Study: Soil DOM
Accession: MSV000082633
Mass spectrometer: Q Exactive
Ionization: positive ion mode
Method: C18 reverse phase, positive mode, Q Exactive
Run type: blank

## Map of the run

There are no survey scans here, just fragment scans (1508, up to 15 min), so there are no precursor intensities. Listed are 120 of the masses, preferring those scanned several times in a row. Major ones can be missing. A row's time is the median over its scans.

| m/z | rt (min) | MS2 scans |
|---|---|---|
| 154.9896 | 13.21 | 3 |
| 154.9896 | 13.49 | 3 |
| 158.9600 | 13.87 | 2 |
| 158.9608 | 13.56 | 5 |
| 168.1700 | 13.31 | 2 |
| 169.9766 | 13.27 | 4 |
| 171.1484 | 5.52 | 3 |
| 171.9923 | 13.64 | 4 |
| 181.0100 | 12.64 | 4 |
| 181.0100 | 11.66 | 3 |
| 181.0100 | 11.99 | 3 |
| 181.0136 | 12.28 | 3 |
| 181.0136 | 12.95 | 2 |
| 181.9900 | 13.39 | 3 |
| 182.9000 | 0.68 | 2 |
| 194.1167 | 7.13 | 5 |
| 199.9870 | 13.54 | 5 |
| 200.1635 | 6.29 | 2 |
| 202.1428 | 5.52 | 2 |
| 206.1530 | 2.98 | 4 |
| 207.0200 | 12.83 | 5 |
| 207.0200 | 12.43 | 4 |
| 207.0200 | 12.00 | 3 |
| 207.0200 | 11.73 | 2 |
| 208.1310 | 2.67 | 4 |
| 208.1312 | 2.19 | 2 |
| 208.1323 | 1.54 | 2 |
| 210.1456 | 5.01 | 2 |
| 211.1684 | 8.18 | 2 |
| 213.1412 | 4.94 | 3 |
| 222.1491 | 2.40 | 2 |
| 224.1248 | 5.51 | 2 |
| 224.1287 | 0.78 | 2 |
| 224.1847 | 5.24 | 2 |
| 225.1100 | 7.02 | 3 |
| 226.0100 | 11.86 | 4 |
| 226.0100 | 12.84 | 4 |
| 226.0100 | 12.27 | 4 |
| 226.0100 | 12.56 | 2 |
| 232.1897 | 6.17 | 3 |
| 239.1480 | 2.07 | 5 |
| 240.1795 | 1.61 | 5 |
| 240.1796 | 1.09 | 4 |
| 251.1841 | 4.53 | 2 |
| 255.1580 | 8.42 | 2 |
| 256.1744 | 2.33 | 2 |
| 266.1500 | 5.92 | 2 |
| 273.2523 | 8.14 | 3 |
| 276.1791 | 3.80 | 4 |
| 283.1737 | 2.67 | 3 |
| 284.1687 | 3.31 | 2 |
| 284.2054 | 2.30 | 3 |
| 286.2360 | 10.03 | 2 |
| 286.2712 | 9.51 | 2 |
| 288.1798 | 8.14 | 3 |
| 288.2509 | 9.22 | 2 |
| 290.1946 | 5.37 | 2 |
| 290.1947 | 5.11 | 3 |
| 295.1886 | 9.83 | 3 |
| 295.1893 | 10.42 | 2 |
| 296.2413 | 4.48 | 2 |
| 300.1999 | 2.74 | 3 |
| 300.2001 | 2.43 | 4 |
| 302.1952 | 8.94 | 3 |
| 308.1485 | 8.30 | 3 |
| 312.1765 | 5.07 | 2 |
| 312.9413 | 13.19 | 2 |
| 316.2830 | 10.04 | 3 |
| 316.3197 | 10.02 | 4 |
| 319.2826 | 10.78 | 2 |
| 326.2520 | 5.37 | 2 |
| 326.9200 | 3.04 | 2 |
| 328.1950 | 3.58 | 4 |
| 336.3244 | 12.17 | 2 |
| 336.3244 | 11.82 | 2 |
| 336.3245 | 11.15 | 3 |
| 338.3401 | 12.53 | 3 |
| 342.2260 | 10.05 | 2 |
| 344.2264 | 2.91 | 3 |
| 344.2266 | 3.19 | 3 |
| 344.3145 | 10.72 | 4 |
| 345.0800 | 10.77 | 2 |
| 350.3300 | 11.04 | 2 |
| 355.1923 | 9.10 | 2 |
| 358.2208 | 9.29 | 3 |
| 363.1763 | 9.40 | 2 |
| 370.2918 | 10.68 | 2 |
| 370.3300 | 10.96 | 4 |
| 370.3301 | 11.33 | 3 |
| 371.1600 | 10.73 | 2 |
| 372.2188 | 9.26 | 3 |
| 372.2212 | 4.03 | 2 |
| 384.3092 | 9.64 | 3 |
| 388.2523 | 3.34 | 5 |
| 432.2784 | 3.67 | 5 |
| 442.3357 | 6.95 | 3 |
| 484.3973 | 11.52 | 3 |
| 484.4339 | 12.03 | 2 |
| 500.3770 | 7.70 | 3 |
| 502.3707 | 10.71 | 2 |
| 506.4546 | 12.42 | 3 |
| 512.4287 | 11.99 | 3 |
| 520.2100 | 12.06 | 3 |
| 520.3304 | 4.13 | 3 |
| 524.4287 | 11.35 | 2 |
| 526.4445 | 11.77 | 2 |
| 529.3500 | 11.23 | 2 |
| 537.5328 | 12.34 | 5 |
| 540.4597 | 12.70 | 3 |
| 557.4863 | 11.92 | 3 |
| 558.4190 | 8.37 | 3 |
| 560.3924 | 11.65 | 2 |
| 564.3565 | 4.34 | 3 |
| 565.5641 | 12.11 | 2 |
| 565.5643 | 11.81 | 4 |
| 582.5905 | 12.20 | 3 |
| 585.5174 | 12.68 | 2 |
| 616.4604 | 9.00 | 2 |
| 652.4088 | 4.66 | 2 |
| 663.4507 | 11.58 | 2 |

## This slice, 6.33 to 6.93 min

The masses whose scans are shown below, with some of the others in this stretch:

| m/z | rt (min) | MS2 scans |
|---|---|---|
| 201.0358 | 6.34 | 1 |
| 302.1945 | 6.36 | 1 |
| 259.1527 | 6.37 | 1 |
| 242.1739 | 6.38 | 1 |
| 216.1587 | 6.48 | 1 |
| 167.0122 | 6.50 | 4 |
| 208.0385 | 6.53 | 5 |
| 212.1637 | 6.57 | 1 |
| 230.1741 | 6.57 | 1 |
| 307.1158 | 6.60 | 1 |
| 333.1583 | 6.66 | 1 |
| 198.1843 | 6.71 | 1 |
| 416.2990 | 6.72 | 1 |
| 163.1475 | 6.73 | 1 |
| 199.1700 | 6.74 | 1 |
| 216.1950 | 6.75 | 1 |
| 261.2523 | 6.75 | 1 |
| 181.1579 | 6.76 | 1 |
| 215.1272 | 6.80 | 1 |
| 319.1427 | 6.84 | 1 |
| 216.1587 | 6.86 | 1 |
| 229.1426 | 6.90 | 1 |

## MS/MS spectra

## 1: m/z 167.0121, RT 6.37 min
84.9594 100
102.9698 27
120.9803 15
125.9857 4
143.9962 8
Reads as inorganic or metal-containing ion. (p = 0.80)

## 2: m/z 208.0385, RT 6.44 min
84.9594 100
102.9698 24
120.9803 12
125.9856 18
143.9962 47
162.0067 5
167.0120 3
Likely calcium adduct ion: CaC7H10N3O2+. (p = 0.80)

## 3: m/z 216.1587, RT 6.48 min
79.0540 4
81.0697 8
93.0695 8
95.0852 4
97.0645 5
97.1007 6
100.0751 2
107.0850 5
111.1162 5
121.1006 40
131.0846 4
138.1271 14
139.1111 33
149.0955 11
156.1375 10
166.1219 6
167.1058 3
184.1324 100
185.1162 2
Likely formula C11H21NO3 ([M+H]+, ion C11H22NO3+). (p = 1.00). Class: Fatty Acyls.
Peaks:
  81.0697 C6H9+
  93.0695 C7H9+
  95.0852 C7H11+
  97.0645 C6H9O+
  97.1007 C7H13+
  107.0850 C8H11+
  111.1162 C8H15+
  121.1006 C9H13+
  131.0846 C10H11+
  138.1271 C9H16N+ loss of C2H6O3
  139.1111 C9H15O+ loss of C2H7NO2
  149.0955 C10H13O+
  156.1375 C9H18NO+ loss of C2H4O2
  166.1219 C10H16NO+
  184.1324 C10H18NO2+ loss of CH4O

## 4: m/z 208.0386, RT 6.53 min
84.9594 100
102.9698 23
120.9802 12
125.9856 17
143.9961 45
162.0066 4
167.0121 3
Likely calcium adduct ion: CaC7H10N3O2+. (p = 0.80)

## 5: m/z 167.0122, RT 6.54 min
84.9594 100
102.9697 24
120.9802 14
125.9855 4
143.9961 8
Reads as inorganic or metal-containing ion. (p = 0.80)

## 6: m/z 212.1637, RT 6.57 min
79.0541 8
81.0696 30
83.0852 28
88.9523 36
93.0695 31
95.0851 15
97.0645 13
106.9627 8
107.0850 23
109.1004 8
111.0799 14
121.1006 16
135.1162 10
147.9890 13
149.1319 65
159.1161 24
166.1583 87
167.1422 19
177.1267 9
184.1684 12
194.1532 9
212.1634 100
Ion formula C12H22NO2+; adduct and structure open. (p = 1.00).
Ranked candidates:
  azacyclotridecane-2,13-dione, O=C1CCCCCCCCCCC(=O)N1 as [M+H]+ 0.16
  12-amino-12-oxododecanoic acid, NC(=O)CCCCCCCCCCC(=O)O as [M+H-H2O]+ (in silico) 0.09
  not listed 0.75
Peaks:
  79.0541 C6H7+
  81.0696 C6H9+
  83.0852 C6H11+
  93.0695 C7H9+
  95.0851 C7H11+
  97.0645 C6H9O+
  107.0850 C8H11+
  109.1004 C8H13+
  111.0799 C7H11O+
  121.1006 C9H13+ loss of C3H9NO2
  135.1162 C10H15+ loss of C2H7NO2
  149.1319 C11H17+ loss of CH5NO2
  159.1161 C12H15+ loss of 2 H2O + NH3
  166.1583 C11H20N+ loss of CH2O2
  167.1422 C11H19O+ loss of CH3NO
  177.1267 C12H17O+ loss of H2O + NH3
  184.1684 C11H22NO+ loss of CO
  194.1532 C12H20NO+ loss of H2O
  212.1634 precursor

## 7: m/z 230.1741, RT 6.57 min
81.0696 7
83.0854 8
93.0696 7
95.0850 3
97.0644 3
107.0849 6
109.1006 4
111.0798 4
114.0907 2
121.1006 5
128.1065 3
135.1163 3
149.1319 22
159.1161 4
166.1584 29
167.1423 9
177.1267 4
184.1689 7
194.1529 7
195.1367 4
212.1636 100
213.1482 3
Likely formula C12H23NO3 ([M+H]+, ion C12H24NO3+). (p = 0.98).
Ranked candidates for C12H23NO3 [M+H]+:
  12-amino-12-oxododecanoic acid, NC(=O)CCCCCCCCCCC(=O)O (in silico) 0.21
  not listed 0.79
Peaks:
  81.0696 C6H9+
  83.0854 C6H11+
  93.0696 C7H9+
  107.0849 C8H11+
  121.1006 C9H13+
  149.1319 C11H17+
  166.1584 C11H20N+ loss of CH2O2 + H2O
  167.1423 C11H19O+ loss of CH5NO2
  184.1689 C11H22NO+ loss of CH2O2
  194.1529 C12H20NO+ loss of 2 H2O
  212.1636 C12H22NO2+ loss of H2O

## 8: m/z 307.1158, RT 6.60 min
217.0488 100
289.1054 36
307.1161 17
Likely formula C16H18O6 ([M+H]+, ion C16H19O6+). (p = 0.94).
Peaks:
  217.0488 C12H9O4+ loss of C4H10O2
  289.1054 C16H17O5+ loss of H2O
  307.1161 precursor

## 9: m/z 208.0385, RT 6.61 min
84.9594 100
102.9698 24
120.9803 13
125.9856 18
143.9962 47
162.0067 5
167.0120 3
Likely calcium adduct ion: CaC7H10N3O2+. (p = 0.80)

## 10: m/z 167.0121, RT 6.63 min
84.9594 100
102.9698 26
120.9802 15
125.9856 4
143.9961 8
Reads as inorganic or metal-containing ion. (p = 0.80)

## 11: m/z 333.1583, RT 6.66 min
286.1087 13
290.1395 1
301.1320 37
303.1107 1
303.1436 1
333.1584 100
Ion formula C21H21N2O2+; adduct and structure open. (p = 0.99).
Ranked candidates for C21H20N2O2 [M+H]+:
  COC1=CC(c2ccc3c(c2)=COCC=3)=NC1=Cc1[nH]c(C)cc1C 0.32
  methyl N-(5,5-dimethyl-6H-benzo[c]acridin-7-yl)carbamate, COC(=O)Nc1c2c(nc3ccccc13)-c1ccccc1C(C)(C)C2 0.09
  not listed 0.59
Peaks:
  286.1087 C19H14N2O+•
  301.1320 C20H17N2O+ loss of CH4O
  333.1584 precursor

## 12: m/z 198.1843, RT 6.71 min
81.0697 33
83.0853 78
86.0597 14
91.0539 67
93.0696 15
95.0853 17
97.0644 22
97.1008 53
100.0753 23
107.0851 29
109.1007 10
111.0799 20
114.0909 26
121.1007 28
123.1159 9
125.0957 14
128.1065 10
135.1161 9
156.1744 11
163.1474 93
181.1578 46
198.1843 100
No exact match. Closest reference: 3-hydroxylauric acid, CCCCCCCCCC(O)CC(=O)O ([M+H-H2O]+ 199.1693), shifted by -0.9840 (+HN -O). Ion formula C12H24NO+. Probably O replaced by NH (such as acid to amide); the site is not known. The scaffold is a hypothesis.
Peaks:
  81.0697 C6H9+
  83.0853 C6H11+
  86.0597 C4H8NO+
  93.0696 C7H9+
  95.0853 C7H11+
  97.0644 C6H9O+
  97.1008 C7H13+
  100.0753 C5H10NO+ loss of C7H14
  107.0851 C8H11+
  109.1007 C8H13+ loss of C4H11NO
  111.0799 C7H11O+ loss of C5H13N
  114.0909 C6H12NO+ loss of C6H12
  121.1007 C9H13+
  123.1159 C9H15+ loss of C3H9NO
  125.0957 C8H13O+ loss of C4H11N
  128.1065 C7H14NO+ loss of C5H10
  135.1161 C10H15+
  163.1474 C12H19+ loss of H2O + NH3
  181.1578 C12H21O+ loss of NH3
  198.1843 precursor

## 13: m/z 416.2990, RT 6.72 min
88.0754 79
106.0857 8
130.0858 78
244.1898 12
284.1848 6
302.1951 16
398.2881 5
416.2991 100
Best ion formula, uncertain: C22H42NO6+. (p = 0.57).
Peaks:
  88.0754 C4H10NO+
  106.0857 C4H12NO2+
  130.0858 C6H12NO2+
  244.1898 C13H26NO3+
  284.1848 C15H26NO4+
  302.1951 C15H28NO5+
  398.2881 C22H40NO5+ loss of H2O
  416.2991 precursor

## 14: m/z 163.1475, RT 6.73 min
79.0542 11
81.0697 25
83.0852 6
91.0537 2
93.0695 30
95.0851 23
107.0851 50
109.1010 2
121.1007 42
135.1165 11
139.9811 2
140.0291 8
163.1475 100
Ion formula C12H19+; adduct and structure open. (p = 1.00).
Peaks:
  79.0542 C6H7+ loss of C6H12
  81.0697 C6H9+ loss of C6H10
  83.0852 C6H11+ loss of C6H8
  93.0695 C7H9+ loss of C5H10
  95.0851 C7H11+ loss of C5H8
  107.0851 C8H11+ loss of C4H8
  121.1007 C9H13+ loss of C3H6
  135.1165 C10H15+ loss of C2H4
  163.1475 precursor

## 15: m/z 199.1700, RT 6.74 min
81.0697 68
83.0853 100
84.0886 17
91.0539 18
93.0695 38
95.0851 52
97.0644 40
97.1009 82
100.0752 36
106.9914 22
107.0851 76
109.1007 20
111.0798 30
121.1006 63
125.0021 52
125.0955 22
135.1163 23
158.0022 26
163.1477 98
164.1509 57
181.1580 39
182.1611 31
Small ions: 125.0955 C8H13O+, 111.0798 C7H11O+, 109.1007 C8H13+, 97.1009 C7H13+, 97.0644 C6H9O+, 95.0851 C7H11+, 83.0853 C6H11+, 81.0697 C6H9+.

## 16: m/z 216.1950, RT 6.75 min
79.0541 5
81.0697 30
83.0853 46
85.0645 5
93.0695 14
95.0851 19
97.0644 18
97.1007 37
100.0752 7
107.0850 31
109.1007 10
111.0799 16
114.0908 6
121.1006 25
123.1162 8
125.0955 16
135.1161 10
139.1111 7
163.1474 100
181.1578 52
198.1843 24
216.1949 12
Ion formula C12H26NO2+; adduct and structure open. (p = 1.00).
Peaks:
  79.0541 C6H7+
  81.0697 C6H9+
  83.0853 C6H11+
  85.0645 C5H9O+
  93.0695 C7H9+
  95.0851 C7H11+
  97.0644 C6H9O+
  97.1007 C7H13+
  100.0752 C5H10NO+
  107.0850 C8H11+
  109.1007 C8H13+
  111.0799 C7H11O+
  114.0908 C6H12NO+
  121.1006 C9H13+
  123.1162 C9H15+
  135.1161 C10H15+
  139.1111 C9H15O+
  163.1474 C12H19+ loss of 2 H2O + NH3
  181.1578 C12H21O+ loss of H2O + NH3
  198.1843 C12H24NO+ loss of H2O
  216.1949 precursor

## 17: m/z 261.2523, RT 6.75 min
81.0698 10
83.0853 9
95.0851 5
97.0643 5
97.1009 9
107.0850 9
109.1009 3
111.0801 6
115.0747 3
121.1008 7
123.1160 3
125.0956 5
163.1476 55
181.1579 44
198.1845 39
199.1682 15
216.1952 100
Best ion formula, uncertain: C14H33N2O2+. (p = 0.53).
Peaks:
  81.0698 C6H9+
  83.0853 C6H11+
  95.0851 C7H11+
  97.0643 C6H9O+
  97.1009 C7H13+
  107.0850 C8H11+
  111.0801 C7H11O+
  121.1008 C9H13+
  125.0956 C8H13O+
  198.1845 C12H24NO+
  216.1952 C12H26NO2+ loss of C2H7N

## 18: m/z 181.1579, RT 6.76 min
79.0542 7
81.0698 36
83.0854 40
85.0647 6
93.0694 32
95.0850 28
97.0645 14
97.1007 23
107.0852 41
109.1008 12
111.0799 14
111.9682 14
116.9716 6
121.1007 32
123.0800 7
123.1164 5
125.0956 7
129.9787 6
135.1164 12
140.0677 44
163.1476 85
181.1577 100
Ion formula C12H21O+; adduct and structure open. (p = 1.00).
Peaks:
  79.0542 C6H7+
  81.0698 C6H9+
  83.0854 C6H11+ loss of C6H10O
  85.0647 C5H9O+ loss of C7H12
  93.0694 C7H9+ loss of C5H12O
  95.0850 C7H11+ loss of C5H10O
  97.0645 C6H9O+ loss of C6H12
  97.1007 C7H13+ loss of C5H8O
  107.0852 C8H11+ loss of C4H10O
  109.1008 C8H13+ loss of C4H8O
  111.0799 C7H11O+ loss of C5H10
  121.1007 C9H13+ loss of C3H8O
  123.0800 C8H11O+ loss of C4H10
  123.1164 C9H15+ loss of C3H6O
  125.0956 C8H13O+ loss of C4H8
  135.1164 C10H15+ loss of C2H6O
  163.1476 C12H19+ loss of H2O
  181.1577 precursor

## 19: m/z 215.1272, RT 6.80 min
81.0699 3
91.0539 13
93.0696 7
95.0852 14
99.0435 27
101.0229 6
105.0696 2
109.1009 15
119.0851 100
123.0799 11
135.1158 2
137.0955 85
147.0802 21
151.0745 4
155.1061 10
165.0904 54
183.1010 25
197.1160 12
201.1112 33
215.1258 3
Ion formula C11H19O4+; adduct and structure open. (p = 1.00).
Peaks:
  91.0539 C7H7+
  93.0696 C7H9+
  95.0852 C7H11+
  99.0435 C5H7O2+
  101.0229 C4H5O3+
  109.1009 C8H13+
  119.0851 C9H11+
  123.0799 C8H11O+ loss of C3H8O3
  137.0955 C9H13O+ loss of C2H6O3
  147.0802 C10H11O+
  155.1061 C9H15O2+ loss of C2H4O2
  165.0904 C10H13O2+
  183.1010 C10H15O3+ loss of CH4O
  197.1160 C11H17O3+ loss of H2O
  201.1112 C10H17O4+ loss of CH2
  215.1258 precursor

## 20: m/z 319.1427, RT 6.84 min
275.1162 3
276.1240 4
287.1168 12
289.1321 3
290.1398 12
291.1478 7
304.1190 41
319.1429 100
Ion formula C20H19N2O2+; adduct and structure open. (p = 1.00).
Peaks:
  275.1162 C18H15N2O+ loss of C2H4O
  287.1168 C19H15N2O+ loss of CH4O
  289.1321 C19H17N2O+ loss of CH2O
  290.1398 C19H18N2O+•
  291.1478 C19H19N2O+ loss of CO
  304.1190 C19H16N2O2+•
  319.1429 precursor

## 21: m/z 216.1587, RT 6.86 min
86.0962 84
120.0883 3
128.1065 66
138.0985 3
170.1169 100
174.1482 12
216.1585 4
Ethyl 3-(N-butylacetamido)propionate, CCCCN(CCC(=O)OCC)C(C)=O; C11H21NO3, [M+H]+. No standard was run. (p = 0.96). Class: Carboxylic acids and derivatives.
Ranked candidates for C11H21NO3 [M+H]+:
  Ethyl 3-(N-butylacetamido)propionate, CCCCN(CCC(=O)OCC)C(C)=O 0.96
  not listed 0.04
Peaks:
  86.0962 C5H12N+
  128.1065 C7H14NO+ from *CN(CCCC)C(C)=O
  170.1169 C9H16NO2+ loss of C2H6O
  174.1482 C9H20NO2+ loss of C2H2O
  216.1585 precursor

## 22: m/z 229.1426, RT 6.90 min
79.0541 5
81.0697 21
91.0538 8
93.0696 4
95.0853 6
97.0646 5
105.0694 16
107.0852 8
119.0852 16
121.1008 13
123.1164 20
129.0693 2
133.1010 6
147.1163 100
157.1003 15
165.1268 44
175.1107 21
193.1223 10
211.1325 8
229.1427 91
Probably FA 12:2;O2, C12H20O4, as [M+H]+. (p = 0.75).
Peaks:
  79.0541 C6H7+
  81.0697 C6H9+
  91.0538 C7H7+
  93.0696 C7H9+
  95.0853 C7H11+
  97.0646 C6H9O+
  105.0694 C8H9+
  107.0852 C8H11+
  119.0852 C9H11+
  121.1008 C9H13+
  123.1164 C9H15+
  133.1010 C10H13+
  147.1163 C11H15+
  157.1003 C12H13+
  165.1268 C11H17O+ loss of CH2O2 + H2O
  175.1107 C12H15O+ loss of 3 H2O
  193.1223 C12H17O2+ loss of 2 H2O
  211.1325 C12H19O3+ loss of H2O
  229.1427 precursor

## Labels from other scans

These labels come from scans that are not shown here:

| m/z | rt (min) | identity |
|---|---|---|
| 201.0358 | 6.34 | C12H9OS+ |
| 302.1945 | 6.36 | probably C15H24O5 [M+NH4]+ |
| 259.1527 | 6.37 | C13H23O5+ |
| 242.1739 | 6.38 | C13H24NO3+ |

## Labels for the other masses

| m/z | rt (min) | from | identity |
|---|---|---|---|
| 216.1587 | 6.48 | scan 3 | probably C11H21NO3 [M+H]+ |
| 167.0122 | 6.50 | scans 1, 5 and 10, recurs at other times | probably an inorganic or metal-containing ion (perhaps background, or a peak's tail) |
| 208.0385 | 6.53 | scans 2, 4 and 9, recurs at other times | probably a calcium adduct ion (perhaps background, or a peak's tail) |
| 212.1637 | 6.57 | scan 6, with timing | probably [M+H-H2O]+ of the molecule that gives 230.1741 (C12H23NO3) |
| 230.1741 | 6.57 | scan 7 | probably C12H23NO3 [M+H]+ |
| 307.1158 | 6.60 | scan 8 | probably C16H18O6 [M+H]+ |
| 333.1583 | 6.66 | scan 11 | C21H21N2O2+ |
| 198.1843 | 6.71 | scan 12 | C12H24NO+ |
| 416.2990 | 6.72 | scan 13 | tentatively C22H42NO6+ |
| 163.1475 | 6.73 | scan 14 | C12H19+ |
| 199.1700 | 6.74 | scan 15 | unlabelled |
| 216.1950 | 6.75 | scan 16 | C12H26NO2+ |
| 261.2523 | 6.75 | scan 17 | tentatively C14H33N2O2+ |
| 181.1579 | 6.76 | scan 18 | C12H21O+ |
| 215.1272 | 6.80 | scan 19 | C11H19O4+ |
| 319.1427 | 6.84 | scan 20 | C20H19N2O2+ |
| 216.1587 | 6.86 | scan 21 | Ethyl 3-(N-butylacetamido)propionate, C11H21NO3 [M+H]+ |
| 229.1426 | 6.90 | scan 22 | likely FA 12:2;O2, C12H20O4 [M+H]+ |

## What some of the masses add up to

- At 6.57 min, 2 masses probably come from one molecule, C12H23NO3: 230.1741 [M+H]+ and 212.1637 [M+H-H2O]+.